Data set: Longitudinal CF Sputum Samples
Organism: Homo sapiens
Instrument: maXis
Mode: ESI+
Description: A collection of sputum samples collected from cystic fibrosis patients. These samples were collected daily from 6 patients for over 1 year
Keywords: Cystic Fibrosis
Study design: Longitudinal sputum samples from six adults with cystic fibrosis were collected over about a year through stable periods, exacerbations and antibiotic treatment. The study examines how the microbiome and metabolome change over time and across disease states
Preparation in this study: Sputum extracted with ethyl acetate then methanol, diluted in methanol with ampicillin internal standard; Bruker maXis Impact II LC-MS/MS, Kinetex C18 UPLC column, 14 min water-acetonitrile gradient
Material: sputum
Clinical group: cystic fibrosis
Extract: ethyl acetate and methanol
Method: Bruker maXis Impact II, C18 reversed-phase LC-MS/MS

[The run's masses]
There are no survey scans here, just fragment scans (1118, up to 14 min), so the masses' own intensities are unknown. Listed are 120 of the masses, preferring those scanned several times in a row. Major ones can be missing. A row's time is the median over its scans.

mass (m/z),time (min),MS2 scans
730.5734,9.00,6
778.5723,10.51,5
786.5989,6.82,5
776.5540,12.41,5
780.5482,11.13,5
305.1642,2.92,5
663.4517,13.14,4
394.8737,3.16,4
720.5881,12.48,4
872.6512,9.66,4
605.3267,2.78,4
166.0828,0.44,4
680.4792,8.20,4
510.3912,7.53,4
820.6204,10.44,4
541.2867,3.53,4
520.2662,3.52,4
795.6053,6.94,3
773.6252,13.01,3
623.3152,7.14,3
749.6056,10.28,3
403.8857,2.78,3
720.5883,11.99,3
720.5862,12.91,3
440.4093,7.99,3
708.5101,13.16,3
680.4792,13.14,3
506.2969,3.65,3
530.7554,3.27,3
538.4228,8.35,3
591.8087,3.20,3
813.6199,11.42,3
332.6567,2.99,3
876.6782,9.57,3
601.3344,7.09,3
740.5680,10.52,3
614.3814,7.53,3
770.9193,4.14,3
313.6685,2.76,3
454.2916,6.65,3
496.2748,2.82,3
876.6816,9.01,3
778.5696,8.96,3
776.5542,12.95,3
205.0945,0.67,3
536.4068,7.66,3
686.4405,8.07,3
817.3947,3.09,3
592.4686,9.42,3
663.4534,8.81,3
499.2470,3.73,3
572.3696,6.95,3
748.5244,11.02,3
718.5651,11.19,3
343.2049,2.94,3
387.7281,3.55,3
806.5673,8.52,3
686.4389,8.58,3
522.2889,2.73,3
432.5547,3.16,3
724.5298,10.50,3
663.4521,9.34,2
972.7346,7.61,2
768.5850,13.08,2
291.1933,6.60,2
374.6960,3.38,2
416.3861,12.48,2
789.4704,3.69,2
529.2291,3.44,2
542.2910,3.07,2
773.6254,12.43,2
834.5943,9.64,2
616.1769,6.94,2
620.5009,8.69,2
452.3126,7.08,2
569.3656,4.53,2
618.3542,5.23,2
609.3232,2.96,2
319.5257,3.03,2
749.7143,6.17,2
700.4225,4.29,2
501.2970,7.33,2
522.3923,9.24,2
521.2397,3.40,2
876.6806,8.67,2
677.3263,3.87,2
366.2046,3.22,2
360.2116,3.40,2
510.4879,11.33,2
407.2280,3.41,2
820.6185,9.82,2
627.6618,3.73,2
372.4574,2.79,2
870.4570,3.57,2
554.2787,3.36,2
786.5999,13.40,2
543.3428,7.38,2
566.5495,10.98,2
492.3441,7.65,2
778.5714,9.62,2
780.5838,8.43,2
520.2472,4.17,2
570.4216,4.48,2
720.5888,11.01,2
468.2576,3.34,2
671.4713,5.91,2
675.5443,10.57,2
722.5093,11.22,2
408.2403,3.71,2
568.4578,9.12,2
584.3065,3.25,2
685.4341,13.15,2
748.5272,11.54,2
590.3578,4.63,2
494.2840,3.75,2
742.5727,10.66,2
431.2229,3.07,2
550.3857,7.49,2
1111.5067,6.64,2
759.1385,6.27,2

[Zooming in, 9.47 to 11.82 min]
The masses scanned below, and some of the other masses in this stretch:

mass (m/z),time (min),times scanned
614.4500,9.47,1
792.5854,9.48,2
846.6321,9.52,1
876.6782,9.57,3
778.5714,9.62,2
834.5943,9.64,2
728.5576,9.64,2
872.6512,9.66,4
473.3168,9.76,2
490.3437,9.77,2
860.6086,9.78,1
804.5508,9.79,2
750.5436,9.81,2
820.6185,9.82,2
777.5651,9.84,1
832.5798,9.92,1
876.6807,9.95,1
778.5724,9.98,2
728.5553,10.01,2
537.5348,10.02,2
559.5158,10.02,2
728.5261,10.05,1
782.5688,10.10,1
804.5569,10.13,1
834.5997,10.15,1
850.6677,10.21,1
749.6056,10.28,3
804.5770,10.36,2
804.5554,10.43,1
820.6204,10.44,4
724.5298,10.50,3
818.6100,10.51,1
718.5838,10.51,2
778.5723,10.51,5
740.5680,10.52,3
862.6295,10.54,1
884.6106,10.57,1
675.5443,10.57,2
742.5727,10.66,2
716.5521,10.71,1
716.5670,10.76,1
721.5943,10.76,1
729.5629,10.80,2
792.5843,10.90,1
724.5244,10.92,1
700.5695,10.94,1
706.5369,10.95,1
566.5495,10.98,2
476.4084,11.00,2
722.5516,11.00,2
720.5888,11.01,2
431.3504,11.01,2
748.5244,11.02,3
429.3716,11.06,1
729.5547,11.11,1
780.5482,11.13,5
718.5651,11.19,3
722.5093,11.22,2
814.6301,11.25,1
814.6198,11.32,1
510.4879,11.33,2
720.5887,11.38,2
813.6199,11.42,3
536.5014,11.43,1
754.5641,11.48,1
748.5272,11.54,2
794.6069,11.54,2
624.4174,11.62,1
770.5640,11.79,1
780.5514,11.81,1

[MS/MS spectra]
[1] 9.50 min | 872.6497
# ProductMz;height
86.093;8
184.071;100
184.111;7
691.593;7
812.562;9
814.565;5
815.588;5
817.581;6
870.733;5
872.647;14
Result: Tentative composition C52H91NO7P+.
Fragment ions:
- 184.111: C13H14N+
- 814.565: C48H81NO7P+ loss of C4H10
- 815.588: C49H84O7P+ loss of C3H7N
- 872.647: precursor

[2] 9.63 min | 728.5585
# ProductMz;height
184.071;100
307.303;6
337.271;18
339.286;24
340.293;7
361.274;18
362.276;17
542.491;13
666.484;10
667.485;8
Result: C41H79NO7P+; most likely C41H78NO7P as [M+H]+. No structure assigned. Likely class: Glycerophospholipids.
Fragment ions:
- 184.071: C5H15NO4P+
- 337.271: C21H37O3+
- 339.286: C21H39O3+
- 361.274: C23H37O3+
- 542.491: C36H64NO2+
- 666.484: C38H69NO6P+

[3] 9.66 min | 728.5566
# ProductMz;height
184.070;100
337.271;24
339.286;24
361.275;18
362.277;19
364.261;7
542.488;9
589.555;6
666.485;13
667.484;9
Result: The ion is C41H79NO7P+.

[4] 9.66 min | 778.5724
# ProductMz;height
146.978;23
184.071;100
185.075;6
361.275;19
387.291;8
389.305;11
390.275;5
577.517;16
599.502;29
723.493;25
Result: Tentative composition C45H81NO7P+.

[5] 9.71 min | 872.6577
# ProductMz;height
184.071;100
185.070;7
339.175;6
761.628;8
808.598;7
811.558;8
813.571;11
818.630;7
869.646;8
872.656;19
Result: Tentative composition C52H91NO7P+. A better scan would help confirm this.

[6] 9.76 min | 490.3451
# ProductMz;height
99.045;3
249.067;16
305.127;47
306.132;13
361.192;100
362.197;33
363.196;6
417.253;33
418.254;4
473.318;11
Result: Tentative composition C29H49NO3P+. Likely class: Benzene and substituted derivatives. A better scan would help confirm this.
Ranked candidates for C29H45O3P [M+NH4]+:
- bis(2,4-ditert-butylphenyl) methyl phosphite, COP(Oc1ccc(C(C)(C)C)cc1C(C)(C)C)Oc1ccc(C(C)(C)C)cc1C(C)(C)C: 0.29
- CC(C)(C)c1ccc(OP(C)(=O)Oc2ccc(C(C)(C)C)cc2C(C)(C)C)c(C(C)(C)C)c1: 0.08
- other: 0.63
Fragment ions:
- 249.067: C13H14O3P+
- 305.127: C17H22O3P+
- 361.192: C21H30O3P+
- 417.253: C25H38O3P+ loss of C4H11N
- 473.318: C29H46O3P+ loss of NH3

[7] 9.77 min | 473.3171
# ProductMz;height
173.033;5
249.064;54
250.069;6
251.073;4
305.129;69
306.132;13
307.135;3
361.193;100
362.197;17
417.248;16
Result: C29H46O3P+; most likely C29H45O3P as [M+H]+. No structure assigned. Likely class: Benzene and substituted derivatives.
Ranked candidates for C29H45O3P [M+H]+:
- CC(C)(C)c1ccc(OP(C)(=O)Oc2ccc(C(C)(C)C)cc2C(C)(C)C)c(C(C)(C)C)c1: 0.25
- bis(2,4-ditert-butylphenyl) methyl phosphite, COP(Oc1ccc(C(C)(C)C)cc1C(C)(C)C)Oc1ccc(C(C)(C)C)cc1C(C)(C)C: 0.14
- Cc1cc(C(C)(C)C)c(OP(O)Oc2ccc(C(C)(C)C)cc2C(C)(C)C)c(C(C)(C)C)c1: 0.11
- other: 0.50
Fragment ions:
- 305.129: C17H22O3P+
- 361.193: C21H30O3P+

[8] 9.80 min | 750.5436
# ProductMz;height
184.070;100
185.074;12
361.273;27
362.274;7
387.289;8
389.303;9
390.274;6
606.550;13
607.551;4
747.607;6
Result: The ion is C43H77NO7P+.

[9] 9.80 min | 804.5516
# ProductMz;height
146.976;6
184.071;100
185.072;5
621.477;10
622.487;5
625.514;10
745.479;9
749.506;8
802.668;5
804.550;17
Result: Likely the lipid PC 38:7 (C46H78NO8P, [M+H]+).
Fragment ions:
- 184.071: C5H15NO4P+
- 745.479: C43H70O8P+ loss of C3H9N
- 749.506: C43H74O8P+ loss of C3H5N
- 804.550: precursor

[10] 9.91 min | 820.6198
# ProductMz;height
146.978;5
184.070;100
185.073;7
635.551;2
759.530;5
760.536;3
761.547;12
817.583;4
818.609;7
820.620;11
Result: The ion is C48H87NO7P+. A better scan would help confirm this.

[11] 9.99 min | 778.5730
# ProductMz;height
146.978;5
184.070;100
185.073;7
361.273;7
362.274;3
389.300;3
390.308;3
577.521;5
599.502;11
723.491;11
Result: Tentative composition C45H81NO7P+.

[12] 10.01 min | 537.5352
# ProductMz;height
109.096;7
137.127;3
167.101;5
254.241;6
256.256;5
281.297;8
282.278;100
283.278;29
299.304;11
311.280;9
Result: [M+H]+ of C34H68N2O2; a weak lead is N-[2-(hexadecanoylamino)ethyl]hexadecanamide, CCCCCCCCCCCCCCCC(=O)NCCNC(=O)CCCCCCCCCCCCCCC or something close to it. Likely class: Fatty Acyls. A better scan would help confirm this.
Fragment ions:
- 282.278: C18H36NO+
- 299.304: C18H39N2O+

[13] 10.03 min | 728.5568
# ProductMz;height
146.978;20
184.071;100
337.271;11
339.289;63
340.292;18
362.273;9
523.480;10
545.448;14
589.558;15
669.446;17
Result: The ion is C41H79NO7P+. Likely class: Glycerophospholipids. A better scan would help confirm this.
Fragment ions:
- 184.071: C5H15NO4P+
- 337.271: C21H37O3+
- 339.289: C21H39O3+
- 589.558: C39H73O3+

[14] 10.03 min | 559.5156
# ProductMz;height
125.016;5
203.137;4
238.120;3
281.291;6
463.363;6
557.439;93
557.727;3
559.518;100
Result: Elutes with scan 12, and together they fit one molecule, C34H68N2O2, as [M+H]+ there and [M+Na]+ here. The ion is then C34H68N2NaO2+.

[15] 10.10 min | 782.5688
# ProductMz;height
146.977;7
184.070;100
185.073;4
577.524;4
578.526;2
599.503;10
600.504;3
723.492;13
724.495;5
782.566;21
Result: The ion is C42H82NNaO8P+. Likely class: Glycerophospholipids.
Fragment ions:
- 723.492: C39H73NaO8P+ loss of C3H9N
- 782.566: precursor

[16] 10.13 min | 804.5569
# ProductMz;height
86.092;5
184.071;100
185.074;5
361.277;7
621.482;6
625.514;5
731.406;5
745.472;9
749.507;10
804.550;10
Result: Tentative composition C46H79NO8P+. Likely class: Glycerophospholipids.
Fragment ions:
- 184.071: C5H15NO4P+
- 745.472: C43H70O8P+ loss of C3H9N
- 749.507: C43H74O8P+ loss of C3H5N
- 804.550: precursor

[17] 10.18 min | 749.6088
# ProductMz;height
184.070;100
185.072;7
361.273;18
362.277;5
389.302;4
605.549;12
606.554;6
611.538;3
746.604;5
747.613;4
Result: Tentative composition C41H86N2O7P+. Another ion of the same compound would help confirm this.

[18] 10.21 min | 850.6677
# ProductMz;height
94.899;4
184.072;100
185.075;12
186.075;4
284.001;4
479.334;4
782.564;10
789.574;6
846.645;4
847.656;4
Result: ether phosphatidylcholine; PC O-42:5; C50H92NO7P; [M+H]+.
Fragment ions:
- 184.072: C5H15NO4P+

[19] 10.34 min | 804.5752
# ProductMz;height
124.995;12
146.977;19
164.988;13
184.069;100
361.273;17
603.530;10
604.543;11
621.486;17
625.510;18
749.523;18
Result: Tentative composition C43H83NO10P+.

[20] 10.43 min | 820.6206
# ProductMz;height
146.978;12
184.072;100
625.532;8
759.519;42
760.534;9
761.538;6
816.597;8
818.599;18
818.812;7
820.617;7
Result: A weak lead: PC O-40:6, C48H86NO7P, [M+H]+. A better scan would help confirm this.
Fragment ions:
- 184.072: C5H15NO4P+
- 820.617: precursor

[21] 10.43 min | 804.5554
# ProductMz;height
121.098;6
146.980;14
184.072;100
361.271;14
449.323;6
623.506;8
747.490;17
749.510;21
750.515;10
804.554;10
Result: C46H79NO8P+; most likely C46H78NO8P as [M+H]+. No structure assigned. Likely class: Glycerophospholipids.
Fragment ions:
- 184.072: C5H15NO4P+
- 361.271: C23H37O3+
- 449.323: C27H45O5+
- 623.506: C41H67O4+
- 747.490: C43H72O8P+ loss of C3H7N
- 749.510: C43H74O8P+ loss of C3H5N
- 804.554: precursor

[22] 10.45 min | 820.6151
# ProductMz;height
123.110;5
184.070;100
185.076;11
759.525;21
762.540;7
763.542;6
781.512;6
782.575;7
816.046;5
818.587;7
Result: Tentative composition C48H87NO7P+. A better scan would help confirm this.

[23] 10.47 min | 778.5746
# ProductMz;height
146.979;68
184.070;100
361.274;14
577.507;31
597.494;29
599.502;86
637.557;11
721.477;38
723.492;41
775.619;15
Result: Tentative composition C45H81NO7P+.

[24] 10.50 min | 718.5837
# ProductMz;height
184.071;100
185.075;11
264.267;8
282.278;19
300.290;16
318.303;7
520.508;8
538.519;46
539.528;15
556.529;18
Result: Losses from the precursor: C6H10O5 to 556.529, C6H12O6 to 538.519.

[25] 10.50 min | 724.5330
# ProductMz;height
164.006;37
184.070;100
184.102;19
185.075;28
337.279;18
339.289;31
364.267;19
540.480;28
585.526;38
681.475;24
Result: Tentative composition C41H75NO7P+. A better scan would help confirm this.

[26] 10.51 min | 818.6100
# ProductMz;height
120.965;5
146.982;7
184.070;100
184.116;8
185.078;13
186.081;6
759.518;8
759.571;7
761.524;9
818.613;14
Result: Tentative composition C48H85NO7P+. A better scan would help confirm this.

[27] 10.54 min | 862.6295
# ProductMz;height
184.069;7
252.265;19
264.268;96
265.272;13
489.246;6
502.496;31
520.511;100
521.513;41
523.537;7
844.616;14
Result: Hex2Cer 18:1;O2/16:0, C46H87NO13, [M+H]+ (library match). (dihexosylceramide).
Fragment ions:
- 264.268: C18H34N+
- 502.496: C34H64NO+
- 520.511: C34H66NO2+
- 844.616: C46H86NO12+ loss of H2O

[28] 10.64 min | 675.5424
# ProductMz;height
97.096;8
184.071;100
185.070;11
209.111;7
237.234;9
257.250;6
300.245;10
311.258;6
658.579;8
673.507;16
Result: sphingomyelin; SM 32:1;O2; C37H75N2O6P; [M+H]+.
Fragment ions:
- 237.234: C15H29N2+

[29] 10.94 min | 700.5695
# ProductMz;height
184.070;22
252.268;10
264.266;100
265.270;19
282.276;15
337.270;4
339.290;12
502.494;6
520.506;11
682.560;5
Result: Lipid: HexCer 18:1;O2/16:0 (C40H77NO8, [M+H]+).
Fragment ions:
- 252.268: C17H34N+
- 264.266: C18H34N+
- 282.276: C18H36NO+
- 337.270: C21H37O3+
- 339.290: C21H39O3+
- 502.494: C34H64NO+
- 520.506: C34H66NO2+
- 682.560: C40H76NO7+ loss of H2O

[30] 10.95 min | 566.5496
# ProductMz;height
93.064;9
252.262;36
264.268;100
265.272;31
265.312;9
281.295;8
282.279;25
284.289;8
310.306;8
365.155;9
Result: Cer 18:1;O2/18:0, C36H71NO3, [M+H]+; ceramide by its class-specific fragments.
Fragment ions:
- 264.268: C18H34N+
- 282.279: C18H36NO+

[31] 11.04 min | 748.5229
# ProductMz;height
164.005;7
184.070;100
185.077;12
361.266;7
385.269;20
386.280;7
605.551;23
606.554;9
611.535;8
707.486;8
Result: Tentative composition C43H75NO7P+.

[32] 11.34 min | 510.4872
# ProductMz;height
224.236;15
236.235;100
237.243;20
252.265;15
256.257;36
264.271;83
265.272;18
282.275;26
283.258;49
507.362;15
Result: ceramide; Cer 32:1;O2; C32H63NO3; [M+H]+.
Fragment ions:
- 224.236: C15H30N+
- 236.235: C16H30N+

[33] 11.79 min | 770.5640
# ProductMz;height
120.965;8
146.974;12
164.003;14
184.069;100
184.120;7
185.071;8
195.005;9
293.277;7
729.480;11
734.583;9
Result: Tentative composition C43H81NO8P+.

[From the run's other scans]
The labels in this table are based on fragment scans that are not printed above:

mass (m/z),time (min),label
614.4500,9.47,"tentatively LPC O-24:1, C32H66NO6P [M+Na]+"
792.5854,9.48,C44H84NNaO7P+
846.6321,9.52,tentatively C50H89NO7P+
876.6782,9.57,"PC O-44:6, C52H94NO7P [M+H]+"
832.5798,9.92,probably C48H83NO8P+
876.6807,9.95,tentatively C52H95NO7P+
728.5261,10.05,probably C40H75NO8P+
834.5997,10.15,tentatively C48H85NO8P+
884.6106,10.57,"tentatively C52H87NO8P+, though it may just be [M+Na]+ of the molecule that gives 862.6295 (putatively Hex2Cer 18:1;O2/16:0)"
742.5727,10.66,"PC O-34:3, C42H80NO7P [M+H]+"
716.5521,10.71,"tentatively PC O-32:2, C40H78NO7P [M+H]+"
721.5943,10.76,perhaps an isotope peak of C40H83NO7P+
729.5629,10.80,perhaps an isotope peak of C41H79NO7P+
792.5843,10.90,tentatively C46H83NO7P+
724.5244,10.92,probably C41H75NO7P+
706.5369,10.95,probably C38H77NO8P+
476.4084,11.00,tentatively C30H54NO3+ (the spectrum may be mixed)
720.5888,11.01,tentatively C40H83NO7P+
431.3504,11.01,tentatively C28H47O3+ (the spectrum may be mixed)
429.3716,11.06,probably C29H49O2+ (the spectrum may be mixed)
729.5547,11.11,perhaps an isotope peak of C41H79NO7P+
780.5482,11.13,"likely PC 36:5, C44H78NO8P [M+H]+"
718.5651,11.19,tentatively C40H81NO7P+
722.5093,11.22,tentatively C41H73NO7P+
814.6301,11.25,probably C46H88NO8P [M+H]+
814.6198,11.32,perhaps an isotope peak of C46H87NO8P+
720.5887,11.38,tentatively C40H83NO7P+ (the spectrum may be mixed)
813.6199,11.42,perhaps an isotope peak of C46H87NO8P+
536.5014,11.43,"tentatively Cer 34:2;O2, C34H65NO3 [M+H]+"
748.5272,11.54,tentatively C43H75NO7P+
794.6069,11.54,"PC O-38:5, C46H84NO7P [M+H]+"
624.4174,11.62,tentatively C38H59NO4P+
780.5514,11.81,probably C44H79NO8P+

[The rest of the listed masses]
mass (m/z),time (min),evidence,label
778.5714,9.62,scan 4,tentatively C45H81NO7P+
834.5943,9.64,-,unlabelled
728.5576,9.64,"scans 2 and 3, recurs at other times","probably C41H78NO7P [M+H]+ (perhaps background, or a peak's tail)"
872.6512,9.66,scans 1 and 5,tentatively C52H91NO7P+
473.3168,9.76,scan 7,probably C29H45O3P [M+H]+
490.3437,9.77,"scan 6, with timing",probably [M+NH4]+ of the molecule that gives 473.3168 (C29H45O3P)
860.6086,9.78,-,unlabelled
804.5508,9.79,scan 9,"likely PC 38:7, C46H78NO8P [M+H]+"
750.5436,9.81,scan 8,probably C43H77NO7P+
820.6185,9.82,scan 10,probably C48H87NO7P+
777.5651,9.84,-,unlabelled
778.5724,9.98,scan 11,tentatively C45H81NO7P+
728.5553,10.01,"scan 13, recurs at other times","probably C41H79NO7P+ (perhaps background, or a peak's tail)"
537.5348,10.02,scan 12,"tentatively N-[2-(hexadecanoylamino)ethyl]hexadecanamide or an isomer, C34H68N2O2 [M+H]+, usually a lab contaminant"
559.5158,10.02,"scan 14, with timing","probably [M+Na]+ of the molecule that gives 537.5348 (tentatively N-[2-(hexadecanoylamino)ethyl]hexadecanamide or an isomer), usually a lab contaminant"
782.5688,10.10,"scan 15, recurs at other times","C42H82NNaO8P+ (perhaps background, or a peak's tail)"
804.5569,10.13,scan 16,tentatively C46H79NO8P+
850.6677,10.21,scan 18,"PC O-42:5, C50H92NO7P [M+H]+"
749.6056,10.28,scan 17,tentatively C41H86N2O7P+
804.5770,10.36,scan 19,tentatively C43H83NO10P+
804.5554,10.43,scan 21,probably C46H78NO8P [M+H]+
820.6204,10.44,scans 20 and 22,"tentatively PC O-40:6, C48H86NO7P [M+H]+"
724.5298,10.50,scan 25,tentatively C41H75NO7P+
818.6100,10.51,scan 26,tentatively C48H85NO7P+
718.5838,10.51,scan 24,unlabelled
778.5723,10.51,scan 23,tentatively C45H81NO7P+
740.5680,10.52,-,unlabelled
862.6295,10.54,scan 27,"putatively Hex2Cer 18:1;O2/16:0, C46H87NO13 [M+H]+"
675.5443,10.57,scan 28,"SM 32:1;O2, C37H75N2O6P [M+H]+"
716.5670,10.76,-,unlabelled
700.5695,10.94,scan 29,"HexCer 18:1;O2/16:0, C40H77NO8 [M+H]+"
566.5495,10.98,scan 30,"Cer 18:1;O2/18:0, C36H71NO3 [M+H]+"
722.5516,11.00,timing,probably [M+Na]+ of the molecule that gives 700.5695 (HexCer 18:1;O2/16:0)
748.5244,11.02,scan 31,tentatively C43H75NO7P+
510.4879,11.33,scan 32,"Cer 32:1;O2, C32H63NO3 [M+H]+"
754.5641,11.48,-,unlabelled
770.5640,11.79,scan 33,tentatively C43H81NO8P+

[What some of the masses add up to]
- At 9.76 min, 2 masses probably come from one molecule, C29H45O3P: 473.3168 [M+H]+ and 490.3437 [M+NH4]+.
- At 10.02 min, 2 masses probably come from one molecule, tentatively N-[2-(hexadecanoylamino)ethyl]hexadecanamide or an isomer (C34H68N2O2), usually a lab contaminant: 537.5348 [M+H]+ and 559.5158 [M+Na]+.
- At 10.94 min, 2 masses probably come from one molecule, HexCer 18:1;O2/16:0 (C40H77NO8): 700.5695 [M+H]+ and 722.5516 [M+Na]+.